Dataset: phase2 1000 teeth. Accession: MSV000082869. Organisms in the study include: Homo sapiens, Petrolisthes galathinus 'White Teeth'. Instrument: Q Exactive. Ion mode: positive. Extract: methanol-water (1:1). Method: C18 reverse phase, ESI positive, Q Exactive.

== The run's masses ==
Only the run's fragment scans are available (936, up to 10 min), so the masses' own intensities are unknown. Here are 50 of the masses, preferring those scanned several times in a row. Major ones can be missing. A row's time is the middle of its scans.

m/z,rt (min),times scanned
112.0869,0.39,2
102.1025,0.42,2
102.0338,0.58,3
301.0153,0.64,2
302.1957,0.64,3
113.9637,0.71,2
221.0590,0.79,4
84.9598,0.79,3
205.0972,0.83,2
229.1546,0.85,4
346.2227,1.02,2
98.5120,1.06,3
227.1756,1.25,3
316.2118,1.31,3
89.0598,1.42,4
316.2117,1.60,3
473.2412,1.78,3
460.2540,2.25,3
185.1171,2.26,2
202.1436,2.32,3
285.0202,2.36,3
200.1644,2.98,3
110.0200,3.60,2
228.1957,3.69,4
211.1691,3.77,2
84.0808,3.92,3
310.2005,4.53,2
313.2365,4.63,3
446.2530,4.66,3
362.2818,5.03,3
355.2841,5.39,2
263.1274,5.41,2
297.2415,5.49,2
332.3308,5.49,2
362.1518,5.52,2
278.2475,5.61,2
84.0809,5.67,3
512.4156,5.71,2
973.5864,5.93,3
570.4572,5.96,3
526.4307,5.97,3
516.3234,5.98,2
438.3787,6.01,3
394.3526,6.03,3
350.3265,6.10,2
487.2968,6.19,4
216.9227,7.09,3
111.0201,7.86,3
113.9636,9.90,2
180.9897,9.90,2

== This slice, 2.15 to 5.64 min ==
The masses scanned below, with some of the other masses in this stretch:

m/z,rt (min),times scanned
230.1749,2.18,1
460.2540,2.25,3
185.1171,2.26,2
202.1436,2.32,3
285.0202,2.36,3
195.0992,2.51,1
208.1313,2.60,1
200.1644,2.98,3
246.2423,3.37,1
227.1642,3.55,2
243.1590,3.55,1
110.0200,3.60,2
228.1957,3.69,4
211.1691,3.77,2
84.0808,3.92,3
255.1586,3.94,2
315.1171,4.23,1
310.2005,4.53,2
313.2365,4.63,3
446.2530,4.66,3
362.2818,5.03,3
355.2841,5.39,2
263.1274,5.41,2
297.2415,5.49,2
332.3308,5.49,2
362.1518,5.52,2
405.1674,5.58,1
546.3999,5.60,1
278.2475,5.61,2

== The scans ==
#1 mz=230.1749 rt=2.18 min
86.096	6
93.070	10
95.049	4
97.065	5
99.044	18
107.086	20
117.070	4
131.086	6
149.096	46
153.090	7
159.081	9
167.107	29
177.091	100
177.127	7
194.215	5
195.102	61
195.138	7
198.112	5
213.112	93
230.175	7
Composition C12H24NO3+; not identified further. A better scan would help confirm this. Much of the strong signal is not assigned to this ion.

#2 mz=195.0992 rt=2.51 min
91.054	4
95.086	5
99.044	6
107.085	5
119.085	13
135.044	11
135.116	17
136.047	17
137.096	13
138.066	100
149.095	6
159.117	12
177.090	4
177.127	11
Ion C11H15O3+, likely [M+H]+ of C11H14O3; structure open.

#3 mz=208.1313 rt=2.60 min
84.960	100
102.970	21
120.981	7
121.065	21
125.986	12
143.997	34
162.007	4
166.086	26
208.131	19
Composition C10H19NNaO2+; not identified further. Another ion of the same compound would help confirm this. Much of the strong signal is not assigned to this ion.

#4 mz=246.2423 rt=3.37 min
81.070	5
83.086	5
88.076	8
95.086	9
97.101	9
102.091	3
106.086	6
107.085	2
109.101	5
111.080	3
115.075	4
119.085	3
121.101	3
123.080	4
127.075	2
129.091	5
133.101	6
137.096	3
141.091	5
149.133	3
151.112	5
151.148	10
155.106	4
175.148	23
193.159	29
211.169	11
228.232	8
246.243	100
Composition C14H32NO2+; not identified further. A better scan would help confirm this.

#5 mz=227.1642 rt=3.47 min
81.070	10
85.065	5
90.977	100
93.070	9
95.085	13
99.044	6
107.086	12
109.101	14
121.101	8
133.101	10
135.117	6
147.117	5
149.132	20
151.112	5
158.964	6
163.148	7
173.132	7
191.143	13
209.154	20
Ion C13H23O3+, likely [M+H]+ of C13H22O3; structure open. Estimated probability 0.85.
Peak formulas, by exact mass: 209.154 C13H21O2+ (loss of H2O) | 191.143 C13H19O+ (loss of 2 H2O) | 173.132 C13H17+ (loss of 3 H2O) | 163.148 C12H19+ (loss of CH2O2 + H2O) | 151.112 C10H15O+ (loss of C3H8O2) | 149.132 C11H17+ (loss of C2H6O3) | 147.117 C11H15+ | 135.117 C10H15+ (loss of C3H8O3) | 133.101 C10H13+ | 121.101 C9H13+ (loss of C4H10O3) | 109.101 C8H13+ (loss of C5H10O3) | 107.086 C8H11+ (loss of C5H12O3) | 99.044 C5H7O2+ (loss of C8H16O) | 95.085 C7H11+ (loss of C6H12O3) | 93.070 C7H9+ (loss of C6H14O3) | 85.065 C5H9O+ (loss of C8H14O2) | 81.070 C6H9+ (loss of C7H14O3)

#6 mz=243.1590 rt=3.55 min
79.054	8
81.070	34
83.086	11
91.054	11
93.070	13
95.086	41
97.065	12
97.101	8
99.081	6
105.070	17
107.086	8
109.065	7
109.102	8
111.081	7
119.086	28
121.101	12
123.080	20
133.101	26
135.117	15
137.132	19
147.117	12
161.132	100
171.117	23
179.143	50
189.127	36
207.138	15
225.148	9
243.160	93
A weak lead: FA 13:2;O2, C13H22O4, [M+H]+. Estimated probability 0.51.
Peak formulas, by exact mass: 243.160 precursor | 225.148 C13H21O3+ (loss of H2O) | 207.138 C13H19O2+ (loss of 2 H2O) | 189.127 C13H17O+ (loss of 3 H2O) | 179.143 C12H19O+ (loss of CH2O2 + H2O) | 171.117 C13H15+ | 161.132 C12H17+ | 147.117 C11H15+ | 137.132 C10H17+ (loss of C3H6O4) | 135.117 C10H15+ (loss of C3H8O4) | 133.101 C10H13+ | 123.080 C8H11O+ (loss of C5H12O3) | 121.101 C9H13+ (loss of C4H10O4) | 119.086 C9H11+ | 111.081 C7H11O+ (loss of C6H12O3) | 109.102 C8H13+ (loss of C5H10O4) | 109.065 C7H9O+ (loss of C6H14O3) | 107.086 C8H11+ (loss of C5H12O4) | 105.070 C8H9+ | 99.081 C6H11O+ (loss of C7H12O3) | 97.101 C7H13+ (loss of C6H10O4) | 97.065 C6H9O+ (loss of C7H14O3) | 95.086 C7H11+ (loss of C6H12O4) | 93.070 C7H9+ (loss of C6H14O4) | 91.054 C7H7+ | 83.086 C6H11+ (loss of C7H12O4) | 81.070 C6H9+ (loss of C7H14O4) | 79.054 C6H7+ (loss of C7H16O4)

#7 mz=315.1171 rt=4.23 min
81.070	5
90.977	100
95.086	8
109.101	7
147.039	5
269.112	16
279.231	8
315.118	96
Losses from the precursor: CH2O2 to 269.112. Small ions: 109.101 C8H13+, 95.086 C7H11+, 81.070 C6H9+. No formula scored well. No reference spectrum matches.

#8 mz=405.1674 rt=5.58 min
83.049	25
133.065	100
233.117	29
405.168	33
Best ion formula, uncertain: C23H26NaO5+. A better scan would help confirm this. Estimated probability 0.70.
Possible structures for C23H26O5 [M+Na]+ (probability): COc1ccc(C2CC(=O)c3c(OC)cc(OC)c(CC=C(C)C)c3O2)cc1 (13%) | other (87%)
Peak formulas, by exact mass: 405.168 precursor | 233.117 C14H17O3+ (loss of C9H9NaO2) | 133.065 C9H9O+ | 83.049 C5H7O+

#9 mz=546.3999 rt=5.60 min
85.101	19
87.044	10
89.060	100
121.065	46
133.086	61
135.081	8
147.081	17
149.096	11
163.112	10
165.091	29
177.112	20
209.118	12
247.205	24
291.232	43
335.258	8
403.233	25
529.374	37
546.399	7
[M+NH4]+ of C29H52O8; a weak lead is CCCCCCCCCc1ccc(OCCOCCOCCOCCOCCOCCOCCO)cc1 or something close to it. Estimated probability 0.52.
Possible structures for C29H52O8 [M+NH4]+ (probability): CCCCCCCCCc1ccc(OCCOCCOCCOCCOCCOCCOCCO)cc1 (22%) | CCCCCCC(C)(C)c1ccc(OCCOCCOCCOCCOCCOCCOCCO)cc1 (18%) | other (60%)
Peak formulas, by exact mass: 546.399 precursor | 529.374 C29H53O8+ (loss of NH3) | 403.233 C20H35O8+ (loss of C9H21N) | 291.232 C19H31O2+ | 247.205 C17H27O+ | 165.091 C10H13O2+ | 163.112 C11H15O+ | 149.096 C10H13O+ | 147.081 C10H11O+ | 135.081 C9H11O+ | 121.065 C8H9O+ | 87.044 C4H7O2+ | 85.101 C6H13+

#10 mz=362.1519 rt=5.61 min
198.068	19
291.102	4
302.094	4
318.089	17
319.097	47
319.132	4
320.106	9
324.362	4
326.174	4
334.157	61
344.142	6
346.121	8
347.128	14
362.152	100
Best ion formula, uncertain: C20H25ClNO3+. Estimated probability 0.58.
Peak formulas, by exact mass: 362.152 precursor | 347.128 C19H22ClNO3+• | 346.121 C19H21ClNO3+ (loss of CH4) | 344.142 C20H23ClNO2+ (loss of H2O) | 334.157 C19H25ClNO2+ (loss of CO) | 326.174 C20H24NO3+ (loss of HCl) | 320.106 C17H19ClNO3+ (loss of C3H6) | 319.097 C17H18ClNO3+• | 318.089 C17H17ClNO3+ (loss of C3H8) | 302.094 C17H17ClNO2+ (loss of C3H8O) | 198.068 C10H13ClNO+ (loss of C10H12O2)

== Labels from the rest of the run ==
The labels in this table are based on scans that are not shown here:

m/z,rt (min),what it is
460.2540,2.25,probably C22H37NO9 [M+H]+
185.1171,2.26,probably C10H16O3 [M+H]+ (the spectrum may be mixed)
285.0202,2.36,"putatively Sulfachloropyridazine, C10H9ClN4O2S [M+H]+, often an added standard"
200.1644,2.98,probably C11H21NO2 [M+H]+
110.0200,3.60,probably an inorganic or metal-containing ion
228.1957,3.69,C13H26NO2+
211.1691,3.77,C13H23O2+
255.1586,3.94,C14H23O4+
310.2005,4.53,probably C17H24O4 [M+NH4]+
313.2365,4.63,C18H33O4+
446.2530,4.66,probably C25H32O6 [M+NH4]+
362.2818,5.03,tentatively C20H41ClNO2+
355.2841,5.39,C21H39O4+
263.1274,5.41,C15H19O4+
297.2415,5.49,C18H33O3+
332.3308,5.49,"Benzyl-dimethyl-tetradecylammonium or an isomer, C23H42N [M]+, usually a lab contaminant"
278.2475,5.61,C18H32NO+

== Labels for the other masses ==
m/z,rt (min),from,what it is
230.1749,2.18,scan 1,probably C12H24NO3+ (the spectrum may be mixed)
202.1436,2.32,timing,probably [M+NH4]+ of the molecule that gives 185.1171 (C10H16O3)
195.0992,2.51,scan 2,probably C11H14O3 [M+H]+
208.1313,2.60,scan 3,probably C10H19NNaO2+ (the spectrum may be mixed)
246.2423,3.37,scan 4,probably C14H32NO2+
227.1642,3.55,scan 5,probably C13H22O3 [M+H]+
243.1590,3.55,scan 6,"tentatively FA 13:2;O2, C13H22O4 [M+H]+"
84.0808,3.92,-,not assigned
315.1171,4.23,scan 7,not assigned
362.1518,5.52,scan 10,tentatively C20H25ClNO3+
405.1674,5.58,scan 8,tentatively C23H26NaO5+
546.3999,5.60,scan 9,"tentatively CCCCCCCCCc1ccc(OCCOCCOCCOCCOCCOCCOCCO)cc1 or an isomer, C29H52O8 [M+NH4]+, usually a lab contaminant"

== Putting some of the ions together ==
- At 2.26 min, 2 masses probably come from one molecule, C10H16O3: 185.1171 [M+H]+ and 202.1436 [M+NH4]+.